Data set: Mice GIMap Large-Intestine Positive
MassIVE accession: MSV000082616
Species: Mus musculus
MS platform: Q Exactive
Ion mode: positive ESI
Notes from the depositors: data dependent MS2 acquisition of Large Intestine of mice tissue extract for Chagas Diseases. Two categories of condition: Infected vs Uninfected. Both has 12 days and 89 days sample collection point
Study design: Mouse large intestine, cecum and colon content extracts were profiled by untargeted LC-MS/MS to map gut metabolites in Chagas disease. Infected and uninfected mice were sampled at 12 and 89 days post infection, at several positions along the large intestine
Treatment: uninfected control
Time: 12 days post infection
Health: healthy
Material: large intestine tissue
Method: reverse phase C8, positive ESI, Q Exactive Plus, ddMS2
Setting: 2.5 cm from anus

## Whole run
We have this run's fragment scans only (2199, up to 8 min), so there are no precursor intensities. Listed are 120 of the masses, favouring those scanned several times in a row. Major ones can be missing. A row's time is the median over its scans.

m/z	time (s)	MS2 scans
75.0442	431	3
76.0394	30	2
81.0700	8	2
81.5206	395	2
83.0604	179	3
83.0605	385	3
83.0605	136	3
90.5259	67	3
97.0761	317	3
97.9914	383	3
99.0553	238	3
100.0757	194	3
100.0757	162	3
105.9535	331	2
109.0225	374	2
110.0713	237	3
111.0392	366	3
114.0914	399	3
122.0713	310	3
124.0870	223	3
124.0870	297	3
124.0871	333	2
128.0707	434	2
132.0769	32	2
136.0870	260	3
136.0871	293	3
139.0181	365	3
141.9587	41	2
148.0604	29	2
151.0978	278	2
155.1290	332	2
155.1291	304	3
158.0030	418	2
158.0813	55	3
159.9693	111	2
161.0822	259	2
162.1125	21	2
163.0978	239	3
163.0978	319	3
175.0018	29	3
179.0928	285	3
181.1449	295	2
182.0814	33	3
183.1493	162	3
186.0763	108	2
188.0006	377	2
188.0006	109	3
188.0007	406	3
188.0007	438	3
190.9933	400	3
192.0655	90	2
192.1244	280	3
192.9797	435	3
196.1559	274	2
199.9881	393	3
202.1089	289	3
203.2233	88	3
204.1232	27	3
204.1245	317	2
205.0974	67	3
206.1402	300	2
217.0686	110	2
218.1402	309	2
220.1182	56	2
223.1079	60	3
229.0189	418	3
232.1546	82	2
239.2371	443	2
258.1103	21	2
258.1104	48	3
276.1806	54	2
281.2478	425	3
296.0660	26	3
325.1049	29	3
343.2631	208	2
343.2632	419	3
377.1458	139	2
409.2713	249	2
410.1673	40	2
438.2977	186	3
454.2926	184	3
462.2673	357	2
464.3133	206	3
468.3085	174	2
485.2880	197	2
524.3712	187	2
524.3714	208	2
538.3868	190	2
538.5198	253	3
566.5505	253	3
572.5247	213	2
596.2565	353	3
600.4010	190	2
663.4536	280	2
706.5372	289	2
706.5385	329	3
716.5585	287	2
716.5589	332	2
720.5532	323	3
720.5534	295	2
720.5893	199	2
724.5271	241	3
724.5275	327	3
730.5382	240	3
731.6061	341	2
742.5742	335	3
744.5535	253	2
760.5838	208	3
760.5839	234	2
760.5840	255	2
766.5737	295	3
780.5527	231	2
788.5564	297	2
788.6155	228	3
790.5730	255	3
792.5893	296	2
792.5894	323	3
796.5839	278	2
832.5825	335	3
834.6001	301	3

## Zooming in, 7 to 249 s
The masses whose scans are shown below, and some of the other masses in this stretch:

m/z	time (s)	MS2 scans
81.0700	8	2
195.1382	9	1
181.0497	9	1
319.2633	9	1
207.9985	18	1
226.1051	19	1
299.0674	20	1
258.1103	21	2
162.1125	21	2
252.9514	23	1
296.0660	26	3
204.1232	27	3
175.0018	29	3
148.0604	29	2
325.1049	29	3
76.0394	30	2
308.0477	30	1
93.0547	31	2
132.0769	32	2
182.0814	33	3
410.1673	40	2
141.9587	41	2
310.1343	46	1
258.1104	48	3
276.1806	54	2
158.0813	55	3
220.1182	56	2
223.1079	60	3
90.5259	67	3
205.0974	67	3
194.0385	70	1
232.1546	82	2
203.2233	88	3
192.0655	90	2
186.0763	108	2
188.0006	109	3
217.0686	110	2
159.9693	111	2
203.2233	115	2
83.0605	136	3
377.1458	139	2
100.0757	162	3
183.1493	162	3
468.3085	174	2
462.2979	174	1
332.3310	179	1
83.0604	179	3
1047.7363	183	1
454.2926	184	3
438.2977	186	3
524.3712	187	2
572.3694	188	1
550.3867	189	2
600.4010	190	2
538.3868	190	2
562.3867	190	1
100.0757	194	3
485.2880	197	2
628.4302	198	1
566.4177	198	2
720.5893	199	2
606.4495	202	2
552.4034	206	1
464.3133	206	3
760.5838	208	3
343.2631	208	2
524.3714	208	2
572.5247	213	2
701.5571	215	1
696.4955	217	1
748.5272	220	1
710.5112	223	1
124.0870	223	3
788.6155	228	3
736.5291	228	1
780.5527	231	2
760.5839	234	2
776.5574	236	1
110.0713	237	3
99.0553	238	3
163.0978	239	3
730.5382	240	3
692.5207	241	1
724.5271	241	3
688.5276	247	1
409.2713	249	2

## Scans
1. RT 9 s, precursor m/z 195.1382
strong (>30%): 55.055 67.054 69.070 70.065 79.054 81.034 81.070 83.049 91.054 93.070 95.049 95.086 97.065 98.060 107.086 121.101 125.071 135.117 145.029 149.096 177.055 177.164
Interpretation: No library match. No formula scored well. Neutral losses: C2H6O to 149.096, C2H4O2 to 135.117. By mass alone: 149.096 C10H13O+, 135.117 C10H15+, 125.071 C6H9N2O+, 121.101 C9H13+, 107.086 C8H11+, 97.065 C6H9O+, 95.086 C7H11+, 95.049 C6H7O+, 93.070 C7H9+, 91.054 C7H7+, 83.049 C5H7O+, 81.070 C6H9+, 81.034 C5H5O+, 79.054 C6H7+, 69.070 C5H9+, 67.054 C5H7+, 55.055 C4H7+.

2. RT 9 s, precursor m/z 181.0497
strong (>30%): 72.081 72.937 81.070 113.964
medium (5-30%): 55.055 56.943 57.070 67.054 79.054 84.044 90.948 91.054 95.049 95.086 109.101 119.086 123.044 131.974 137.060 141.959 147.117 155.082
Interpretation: The ion is C9H9O4+. This scan alone may not settle the call. Much of the strong signal is not assigned to this ion.

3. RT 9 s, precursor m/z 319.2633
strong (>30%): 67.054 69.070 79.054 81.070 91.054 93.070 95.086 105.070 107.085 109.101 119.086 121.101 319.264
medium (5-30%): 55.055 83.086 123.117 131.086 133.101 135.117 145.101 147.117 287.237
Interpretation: Tentatively the lipid FA 20:3;O methyl ester (C21H36O3, [M+H-H2O]+).
Peaks:
- 55.055: C4H7+
- 67.054: C5H7+
- 69.070: C5H9+
- 79.054: C6H7+
- 81.070: C6H9+
- 83.086: C6H11+
- 91.054: C7H7+
- 93.070: C7H9+
- 95.086: C7H11+
- 105.070: C8H9+
- 107.085: C8H11+
- 109.101: C8H13+
- 119.086: C9H11+
- 121.101: C9H13+
- 123.117: C9H15+
- 131.086: C10H11+
- 133.101: C10H13+
- 135.117: C10H15+
- 145.101: C11H13+
- 147.117: C11H15+
- 287.237: C20H31O+ loss of CH4O
- 319.264: C21H35O2+ (precursor)

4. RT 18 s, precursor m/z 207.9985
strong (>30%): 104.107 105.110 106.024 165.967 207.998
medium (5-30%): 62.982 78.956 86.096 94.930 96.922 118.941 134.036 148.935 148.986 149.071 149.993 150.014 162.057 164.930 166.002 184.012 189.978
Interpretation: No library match. No formula scored well. Neutral losses: C5H7NO3 to 78.956.

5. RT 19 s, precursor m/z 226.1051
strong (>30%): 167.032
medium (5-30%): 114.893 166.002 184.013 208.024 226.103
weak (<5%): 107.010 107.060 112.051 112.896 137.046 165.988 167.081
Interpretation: Likely Acetylcarnitine, CC(=O)OC(CC(=O)O)C[N+](C)(C)C (C9H17NO4, [M+Na]+).
Peaks:
- 107.010: C4H4NaO2+
- 167.032: C6H8NaO4+ loss of C3H9N
- 226.103: C9H17NNaO4+ (precursor)
Possible structures for C9H18NO4 [M+Na]+ (probability):
- Acetylcarnitine, CC(=O)OC(CC(=O)O)C[N+](C)(C)C, p=0.72
- none of these, p=0.28

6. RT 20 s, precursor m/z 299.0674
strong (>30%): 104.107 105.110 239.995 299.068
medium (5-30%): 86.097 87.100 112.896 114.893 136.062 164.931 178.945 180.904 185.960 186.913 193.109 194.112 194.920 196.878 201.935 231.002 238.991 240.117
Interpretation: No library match. No formula scored well. Neutral losses: C3H9N to 239.995. By mass alone: 136.062 C5H6N5+, 86.097 C5H12N+.

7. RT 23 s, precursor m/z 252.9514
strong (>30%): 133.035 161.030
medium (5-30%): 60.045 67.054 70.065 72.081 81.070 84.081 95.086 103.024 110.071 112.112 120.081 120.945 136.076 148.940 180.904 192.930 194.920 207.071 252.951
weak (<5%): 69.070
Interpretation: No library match. No formula scored well. Neutral losses: C2H4O2 to 192.930.

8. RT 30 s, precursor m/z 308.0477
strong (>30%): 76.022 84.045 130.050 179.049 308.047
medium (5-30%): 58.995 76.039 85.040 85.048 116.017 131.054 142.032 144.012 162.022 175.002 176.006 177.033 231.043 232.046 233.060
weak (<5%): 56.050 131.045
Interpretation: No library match. No formula scored well. Neutral losses: C5H8O4 to 176.006. By mass alone: 130.050 C5H8NO3+, 85.040 C3H5N2O+, 84.045 C4H6NO+, 76.039 C2H6NO2+, 56.050 C3H6N+.

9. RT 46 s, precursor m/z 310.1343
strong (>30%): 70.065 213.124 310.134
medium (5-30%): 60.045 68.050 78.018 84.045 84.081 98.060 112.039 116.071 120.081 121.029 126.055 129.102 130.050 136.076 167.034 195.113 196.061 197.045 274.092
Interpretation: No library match. No formula scored well. By mass alone: 130.050 C5H8NO3+, 129.102 C6H13N2O+, 120.081 C8H10N+, 98.060 C5H8NO+, 84.081 C5H10N+, 84.045 C4H6NO+, 70.065 C4H8N+, 68.050 C4H6N+, 60.045 C2H6NO+.

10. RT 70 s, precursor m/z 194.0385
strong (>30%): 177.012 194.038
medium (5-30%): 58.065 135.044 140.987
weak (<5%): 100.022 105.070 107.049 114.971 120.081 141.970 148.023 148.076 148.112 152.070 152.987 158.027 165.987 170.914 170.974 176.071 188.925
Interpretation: Likely iron adduct ion: FeC9H14O+.

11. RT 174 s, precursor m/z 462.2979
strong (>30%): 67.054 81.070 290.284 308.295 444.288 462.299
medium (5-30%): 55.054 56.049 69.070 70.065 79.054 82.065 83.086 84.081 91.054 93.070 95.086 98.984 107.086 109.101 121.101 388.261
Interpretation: The ion is C23H45NO6P+.
Peaks:
- 55.054: C4H7+
- 56.049: C3H6N+
- 67.054: C5H7+
- 69.070: C5H9+
- 70.065: C4H8N+
- 79.054: C6H7+
- 81.070: C6H9+
- 82.065: C5H8N+
- 83.086: C6H11+
- 84.081: C5H10N+
- 91.054: C7H7+
- 93.070: C7H9+
- 95.086: C7H11+
- 98.984: H4O4P+
- 107.086: C8H11+
- 109.101: C8H13+
- 121.101: C9H13+
- 290.284: C20H36N+
- 308.295: C20H38NO+
- 388.261: C20H39NO4P+ loss of C3H6O2
- 444.288: C23H43NO5P+ loss of H2O
- 462.299: C23H45NO6P+ (precursor)

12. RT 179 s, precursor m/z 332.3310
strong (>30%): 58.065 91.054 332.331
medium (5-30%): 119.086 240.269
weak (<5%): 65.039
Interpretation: The ion is C23H42N+.
Peaks:
- 58.065: C3H8N+
- 91.054: C7H7+
- 119.086: C9H11+
- 240.269: C16H34N+ loss of C7H8
- 332.331: C23H42N+ (precursor)

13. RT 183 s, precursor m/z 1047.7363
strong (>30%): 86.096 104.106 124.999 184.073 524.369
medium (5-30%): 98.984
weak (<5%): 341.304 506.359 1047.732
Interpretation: The ion is C52H109N2O14P2+.
Peaks:
- 86.096: C5H12N+
- 98.984: H4O4P+
- 104.106: C5H14NO+
- 124.999: C2H6O4P+
- 184.073: C5H15NO4P+
- 1047.732: C52H109N2O14P2+ (precursor)

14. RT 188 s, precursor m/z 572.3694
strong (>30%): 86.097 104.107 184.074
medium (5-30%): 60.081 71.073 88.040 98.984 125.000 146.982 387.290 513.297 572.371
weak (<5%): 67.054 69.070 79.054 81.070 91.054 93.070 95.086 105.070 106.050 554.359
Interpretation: Lipid LPC 20:1 (C28H56NO7P, [M+Na]+); chains and positions are not fixed. Another ion of the same compound would help confirm this.
Peaks:
- 60.081: C3H10N+
- 67.054: C5H7+
- 86.097: C5H12N+
- 88.040: C3H6NO2+
- 91.054: C7H7+
- 104.107: C5H14NO+
- 146.982: C2H5NaO4P+
- 387.290: C25H39O3+
- 513.297: C25H47NaO7P+ loss of C3H9N
- 572.371: C28H56NNaO7P+ (precursor)

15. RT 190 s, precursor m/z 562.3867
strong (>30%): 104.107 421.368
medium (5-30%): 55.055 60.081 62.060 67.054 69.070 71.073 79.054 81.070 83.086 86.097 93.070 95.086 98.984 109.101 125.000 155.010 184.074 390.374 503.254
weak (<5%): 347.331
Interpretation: The ion is C29H57NO7P+. Class: Glycerophospholipids.
Peaks:
- 55.055: C4H7+
- 60.081: C3H10N+
- 62.060: C2H8NO+
- 67.054: C5H7+
- 69.070: C5H9+
- 79.054: C6H7+
- 81.070: C6H9+
- 83.086: C6H11+
- 86.097: C5H12N+
- 93.070: C7H9+
- 95.086: C7H11+
- 98.984: H4O4P+
- 104.107: C5H14NO+
- 109.101: C8H13+
- 125.000: C2H6O4P+
- 155.010: C3H8O5P+
- 184.074: C5H15NO4P+
- 347.331: C24H43O+
- 390.374: C26H48NO+
- 421.368: C27H49O3+

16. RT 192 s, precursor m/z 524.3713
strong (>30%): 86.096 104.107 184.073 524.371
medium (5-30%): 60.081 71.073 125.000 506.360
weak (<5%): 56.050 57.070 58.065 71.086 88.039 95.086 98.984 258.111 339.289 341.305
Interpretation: Level 3: LPC 18:0 | C26H54NO7P | [M+H]+. The spectrum gives chain length, not branching or attachment site.
Peaks:
- 60.081: C3H10N+
- 86.096: C5H12N+
- 104.107: C5H14NO+
- 125.000: C2H6O4P+
- 184.073: C5H15NO4P+
- 506.360: C26H53NO6P+ loss of H2O
- 524.371: C26H55NO7P+ (precursor)

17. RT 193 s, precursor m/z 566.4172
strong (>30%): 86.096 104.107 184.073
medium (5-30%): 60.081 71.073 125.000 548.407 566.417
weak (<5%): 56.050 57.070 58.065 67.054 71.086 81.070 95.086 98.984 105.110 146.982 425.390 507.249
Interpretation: Level 3: LPC 21:0 | C29H60NO7P | [M+H]+. The spectrum gives chain length, not branching or attachment site.
Peaks:
- 60.081: C3H10N+
- 86.096: C5H12N+
- 104.107: C5H14NO+
- 125.000: C2H6O4P+
- 184.073: C5H15NO4P+
- 548.407: C29H59NO6P+ loss of H2O
- 566.417: C29H61NO7P+ (precursor)

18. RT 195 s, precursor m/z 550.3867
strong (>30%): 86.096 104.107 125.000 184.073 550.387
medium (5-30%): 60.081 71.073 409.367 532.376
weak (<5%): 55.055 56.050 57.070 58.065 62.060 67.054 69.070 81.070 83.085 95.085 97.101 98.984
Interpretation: Appears at about the same time as scan 14, and the two masses fit one molecule, C28H56NO7P, as [M+Na]+ there and [M+H]+ here. The ion is then C28H57NO7P+.
Peaks:
- 60.081: C3H10N+
- 86.096: C5H12N+
- 98.984: H4O4P+
- 104.107: C5H14NO+
- 125.000: C2H6O4P+
- 184.073: C5H15NO4P+
- 409.367: C26H49O3+
- 532.376: C28H55NO6P+ loss of H2O
- 550.387: C28H57NO7P+ (precursor)

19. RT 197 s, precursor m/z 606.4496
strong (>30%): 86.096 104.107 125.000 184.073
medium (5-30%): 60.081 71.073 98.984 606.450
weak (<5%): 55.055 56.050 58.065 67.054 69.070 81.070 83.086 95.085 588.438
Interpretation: [M+H]+ of LPC 24:1, C32H64NO7P (rule-based lipid annotation).
Peaks:
- 60.081: C3H10N+
- 86.096: C5H12N+
- 98.984: H4O4P+
- 104.107: C5H14NO+
- 125.000: C2H6O4P+
- 184.073: C5H15NO4P+
- 588.438: C32H63NO6P+ loss of H2O
- 606.450: C32H65NO7P+ (precursor)

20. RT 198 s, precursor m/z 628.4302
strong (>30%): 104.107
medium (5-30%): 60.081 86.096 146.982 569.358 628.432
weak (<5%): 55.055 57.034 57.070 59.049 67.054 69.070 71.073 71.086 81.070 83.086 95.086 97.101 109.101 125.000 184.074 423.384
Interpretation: Elutes with scan 19, and together they fit one molecule, C32H64NO7P, as [M+H]+ there and [M+Na]+ here. Lipid LPC 24:1 (C32H64NO7P, [M+Na]+); chains and positions are not fixed.
Peaks:
- 59.049: C3H7O+
- 60.081: C3H10N+
- 86.096: C5H12N+
- 104.107: C5H14NO+
- 146.982: C2H5NaO4P+
- 569.358: C29H55NaO7P+ loss of C3H9N
- 628.432: C32H64NNaO7P+ (precursor)

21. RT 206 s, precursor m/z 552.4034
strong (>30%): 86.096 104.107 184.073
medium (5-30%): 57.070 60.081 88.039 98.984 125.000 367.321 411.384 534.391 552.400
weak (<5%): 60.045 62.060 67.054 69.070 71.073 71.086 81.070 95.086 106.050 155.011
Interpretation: The ion is C28H59NO7P+.
Peaks:
- 57.070: C4H9+
- 60.045: C2H6NO+
- 60.081: C3H10N+
- 86.096: C5H12N+
- 88.039: C3H6NO2+
- 98.984: H4O4P+
- 104.107: C5H14NO+
- 125.000: C2H6O4P+
- 184.073: C5H15NO4P+
- 367.321: C23H43O3+
- 411.384: C26H51O3+
- 534.391: C28H57NO6P+ loss of H2O
- 552.400: C28H59NO7P+ (precursor)

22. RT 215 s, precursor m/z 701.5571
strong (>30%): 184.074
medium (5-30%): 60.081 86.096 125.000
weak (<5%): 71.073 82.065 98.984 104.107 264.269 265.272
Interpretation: SM 34:2;O2, C39H77N2O6P, [M+H]+; sphingomyelin by its class-specific fragments. Only the total of carbons and double bonds is known.
Peaks:
- 60.081: C3H10N+
- 86.096: C5H12N+
- 125.000: C2H6O4P+
- 184.074: C5H15NO4P+

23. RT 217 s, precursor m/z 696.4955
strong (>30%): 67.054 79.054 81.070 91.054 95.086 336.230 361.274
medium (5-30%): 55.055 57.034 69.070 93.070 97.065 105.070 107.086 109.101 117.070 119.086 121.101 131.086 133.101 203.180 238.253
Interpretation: The ion is C39H71NO7P+.
Peaks:
- 55.055: C4H7+
- 57.034: C3H5O+
- 67.054: C5H7+
- 69.070: C5H9+
- 79.054: C6H7+
- 81.070: C6H9+
- 91.054: C7H7+
- 93.070: C7H9+
- 95.086: C7H11+
- 97.065: C6H9O+
- 105.070: C8H9+
- 107.086: C8H11+
- 109.101: C8H13+
- 117.070: C9H9+
- 119.086: C9H11+
- 121.101: C9H13+
- 131.086: C10H11+
- 133.101: C10H13+
- 203.180: C15H23+
- 238.253: C16H32N+
- 336.230: C16H35NO4P+
- 361.274: C23H37O3+

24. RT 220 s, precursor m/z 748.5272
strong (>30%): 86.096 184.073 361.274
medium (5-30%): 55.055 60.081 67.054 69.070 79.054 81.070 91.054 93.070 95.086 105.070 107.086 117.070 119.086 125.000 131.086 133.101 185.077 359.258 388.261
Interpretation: The ion is C43H75NO7P+. Class: Glycerophospholipids.
Peaks:
- 55.055: C4H7+
- 60.081: C3H10N+
- 67.054: C5H7+
- 69.070: C5H9+
- 79.054: C6H7+
- 81.070: C6H9+
- 86.096: C5H12N+
- 91.054: C7H7+
- 93.070: C7H9+
- 95.086: C7H11+
- 105.070: C8H9+
- 107.086: C8H11+
- 117.070: C9H9+
- 119.086: C9H11+
- 125.000: C2H6O4P+
- 131.086: C10H11+
- 133.101: C10H13+
- 184.073: C5H15NO4P+
- 359.258: C23H35O3+
- 361.274: C23H37O3+
- 388.261: C20H39NO4P+

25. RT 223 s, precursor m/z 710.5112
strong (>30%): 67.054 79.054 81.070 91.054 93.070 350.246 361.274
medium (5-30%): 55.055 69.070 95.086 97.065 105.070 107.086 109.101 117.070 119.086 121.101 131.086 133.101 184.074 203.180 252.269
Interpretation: The ion is C40H73NO7P+.
Peaks:
- 55.055: C4H7+
- 67.054: C5H7+
- 69.070: C5H9+
- 79.054: C6H7+
- 81.070: C6H9+
- 91.054: C7H7+
- 93.070: C7H9+
- 95.086: C7H11+
- 97.065: C6H9O+
- 105.070: C8H9+
- 107.086: C8H11+
- 109.101: C8H13+
- 117.070: C9H9+
- 119.086: C9H11+
- 121.101: C9H13+
- 131.086: C10H11+
- 133.101: C10H13+
- 184.074: C5H15NO4P+
- 203.180: C15H23+
- 252.269: C17H34N+
- 350.246: C17H37NO4P+
- 361.274: C23H37O3+

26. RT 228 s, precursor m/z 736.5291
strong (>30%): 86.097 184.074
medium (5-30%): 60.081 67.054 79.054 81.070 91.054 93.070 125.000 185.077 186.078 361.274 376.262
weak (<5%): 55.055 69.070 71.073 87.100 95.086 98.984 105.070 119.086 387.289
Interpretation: Lipid: PC O-34:6 (C42H74NO7P, [M+H]+).
Peaks:
- 60.081: C3H10N+
- 67.054: C5H7+
- 79.054: C6H7+
- 81.070: C6H9+
- 86.097: C5H12N+
- 91.054: C7H7+
- 93.070: C7H9+
- 95.086: C7H11+
- 105.070: C8H9+
- 125.000: C2H6O4P+
- 184.074: C5H15NO4P+
- 361.274: C23H37O3+
- 376.262: C19H39NO4P+

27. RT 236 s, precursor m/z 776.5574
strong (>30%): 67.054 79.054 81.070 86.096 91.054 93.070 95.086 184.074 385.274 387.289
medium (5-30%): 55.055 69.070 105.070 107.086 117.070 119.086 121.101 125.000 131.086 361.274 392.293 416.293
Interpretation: The ion is C45H79NO7P+.
Peaks:
- 55.055: C4H7+
- 67.054: C5H7+
- 69.070: C5H9+
- 79.054: C6H7+
- 81.070: C6H9+
- 86.096: C5H12N+
- 91.054: C7H7+
- 93.070: C7H9+
- 95.086: C7H11+
- 105.070: C8H9+
- 107.086: C8H11+
- 117.070: C9H9+
- 119.086: C9H11+
- 121.101: C9H13+
- 125.000: C2H6O4P+
- 131.086: C10H11+
- 184.074: C5H15NO4P+
- 361.274: C23H37O3+
- 385.274: C25H37O3+
- 387.289: C25H39O3+
- 392.293: C20H43NO4P+
- 416.293: C22H43NO4P+

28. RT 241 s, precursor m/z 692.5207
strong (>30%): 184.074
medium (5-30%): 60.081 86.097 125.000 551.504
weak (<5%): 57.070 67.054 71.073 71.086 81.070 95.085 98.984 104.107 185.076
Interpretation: The ion is C37H75NO8P+.
Peaks:
- 60.081: C3H10N+
- 86.097: C5H12N+
- 125.000: C2H6O4P+
- 184.074: C5H15NO4P+
- 551.504: C35H67O4+

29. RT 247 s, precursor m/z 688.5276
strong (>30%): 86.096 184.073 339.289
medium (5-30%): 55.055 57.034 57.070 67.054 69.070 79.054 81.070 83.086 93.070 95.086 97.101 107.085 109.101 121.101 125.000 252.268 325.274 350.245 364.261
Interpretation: Level 3: PC O-30:2 | C38H74NO7P | [M+H]+. Sum composition; the individual chains are not resolved.
Peaks:
- 55.055: C4H7+
- 57.034: C3H5O+
- 57.070: C4H9+
- 67.054: C5H7+
- 69.070: C5H9+
- 79.054: C6H7+
- 81.070: C6H9+
- 83.086: C6H11+
- 86.096: C5H12N+
- 93.070: C7H9+
- 95.086: C7H11+
- 97.101: C7H13+
- 107.085: C8H11+
- 109.101: C8H13+
- 121.101: C9H13+
- 125.000: C2H6O4P+
- 184.073: C5H15NO4P+
- 252.268: C17H34N+
- 325.274: C20H37O3+
- 339.289: C21H39O3+
- 350.245: C17H37NO4P+
- 364.261: C18H39NO4P+

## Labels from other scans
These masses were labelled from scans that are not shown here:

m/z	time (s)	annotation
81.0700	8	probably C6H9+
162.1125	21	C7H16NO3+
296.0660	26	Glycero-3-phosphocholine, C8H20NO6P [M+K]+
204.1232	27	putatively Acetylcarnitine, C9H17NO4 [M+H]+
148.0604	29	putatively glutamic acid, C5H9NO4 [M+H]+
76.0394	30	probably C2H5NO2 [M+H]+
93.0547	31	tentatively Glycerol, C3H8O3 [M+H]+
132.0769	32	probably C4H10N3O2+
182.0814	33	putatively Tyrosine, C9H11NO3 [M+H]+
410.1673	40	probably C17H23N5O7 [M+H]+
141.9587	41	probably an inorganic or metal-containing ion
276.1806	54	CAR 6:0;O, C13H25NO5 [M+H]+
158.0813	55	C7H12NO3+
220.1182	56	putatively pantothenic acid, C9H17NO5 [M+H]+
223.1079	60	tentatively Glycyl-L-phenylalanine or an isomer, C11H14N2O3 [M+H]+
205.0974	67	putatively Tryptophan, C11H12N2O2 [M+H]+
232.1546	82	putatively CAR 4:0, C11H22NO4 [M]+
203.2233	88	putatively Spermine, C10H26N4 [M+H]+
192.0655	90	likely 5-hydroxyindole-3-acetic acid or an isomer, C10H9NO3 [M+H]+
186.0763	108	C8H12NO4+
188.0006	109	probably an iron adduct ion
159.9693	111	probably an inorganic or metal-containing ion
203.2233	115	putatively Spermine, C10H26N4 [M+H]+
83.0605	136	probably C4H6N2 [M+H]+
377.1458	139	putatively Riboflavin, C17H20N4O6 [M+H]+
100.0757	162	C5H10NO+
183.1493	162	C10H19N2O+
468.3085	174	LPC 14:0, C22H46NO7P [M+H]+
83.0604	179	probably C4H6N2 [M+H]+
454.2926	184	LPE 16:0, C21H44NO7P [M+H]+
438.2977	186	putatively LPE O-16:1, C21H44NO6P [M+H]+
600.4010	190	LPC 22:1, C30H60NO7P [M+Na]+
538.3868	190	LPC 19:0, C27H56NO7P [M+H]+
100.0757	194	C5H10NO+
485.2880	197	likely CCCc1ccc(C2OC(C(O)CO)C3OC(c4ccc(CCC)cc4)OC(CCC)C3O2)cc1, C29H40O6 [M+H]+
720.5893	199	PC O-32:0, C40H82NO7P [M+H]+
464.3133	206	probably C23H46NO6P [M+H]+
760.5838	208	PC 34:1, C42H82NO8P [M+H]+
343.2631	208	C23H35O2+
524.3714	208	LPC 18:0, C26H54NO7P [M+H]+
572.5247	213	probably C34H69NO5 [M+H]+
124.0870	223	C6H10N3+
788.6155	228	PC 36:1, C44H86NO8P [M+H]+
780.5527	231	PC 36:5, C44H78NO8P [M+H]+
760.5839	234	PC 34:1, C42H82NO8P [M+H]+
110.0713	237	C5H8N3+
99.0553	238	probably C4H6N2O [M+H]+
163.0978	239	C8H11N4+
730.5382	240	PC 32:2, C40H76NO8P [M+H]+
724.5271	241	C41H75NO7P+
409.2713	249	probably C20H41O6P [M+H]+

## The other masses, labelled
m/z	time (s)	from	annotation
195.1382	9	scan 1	not assigned
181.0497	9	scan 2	probably C9H9O4+ (the spectrum may be mixed)
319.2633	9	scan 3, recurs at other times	tentatively FA 20:3;O methyl ester, C21H36O3 [M+H-H2O]+ (perhaps background, or a peak's tail)
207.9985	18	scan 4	not assigned
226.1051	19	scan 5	likely Acetylcarnitine, C9H17NO4 [M+Na]+
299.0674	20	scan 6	not assigned
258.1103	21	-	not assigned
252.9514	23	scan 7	not assigned
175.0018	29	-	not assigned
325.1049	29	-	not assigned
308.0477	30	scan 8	not assigned
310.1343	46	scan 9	not assigned
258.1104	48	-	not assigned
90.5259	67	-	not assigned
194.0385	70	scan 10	probably an iron adduct ion
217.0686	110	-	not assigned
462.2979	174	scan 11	C23H45NO6P+
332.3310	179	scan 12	C23H42N+
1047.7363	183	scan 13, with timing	probably [2M+H]+ of the molecule that gives 524.3712 (LPC 18:0)
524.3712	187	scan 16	LPC 18:0, C26H54NO7P [M+H]+
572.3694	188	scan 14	likely LPC 20:1, C28H56NO7P [M+Na]+
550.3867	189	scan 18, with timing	probably [M+H]+ of the molecule that gives 572.3694 (likely LPC 20:1)
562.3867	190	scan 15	C29H57NO7P+
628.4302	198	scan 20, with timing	probably [M+Na]+ of the molecule that gives 606.4495 (LPC 24:1)
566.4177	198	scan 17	LPC 21:0, C29H60NO7P [M+H]+
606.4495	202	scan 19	LPC 24:1, C32H64NO7P [M+H]+
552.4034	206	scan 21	C28H59NO7P+
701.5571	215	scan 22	SM 34:2;O2, C39H77N2O6P [M+H]+
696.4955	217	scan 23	C39H71NO7P+
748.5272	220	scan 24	C43H75NO7P+
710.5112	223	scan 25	C40H73NO7P+
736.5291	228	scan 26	PC O-34:6, C42H74NO7P [M+H]+
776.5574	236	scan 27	C45H79NO7P+
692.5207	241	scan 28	C37H75NO8P+
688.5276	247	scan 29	PC O-30:2, C38H74NO7P [M+H]+

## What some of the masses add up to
- At 187 s, 2 masses probably come from one molecule, LPC 18:0 (C26H54NO7P): 524.3712 [M+H]+ and 1047.7363 [2M+H]+.
- At 188 s, 2 masses probably come from one molecule, likely LPC 20:1 (C28H56NO7P): 572.3694 [M+Na]+ and 550.3867 [M+H]+.
- At 202 s, 2 masses probably come from one molecule, LPC 24:1 (C32H64NO7P): 606.4495 [M+H]+ and 628.4302 [M+Na]+.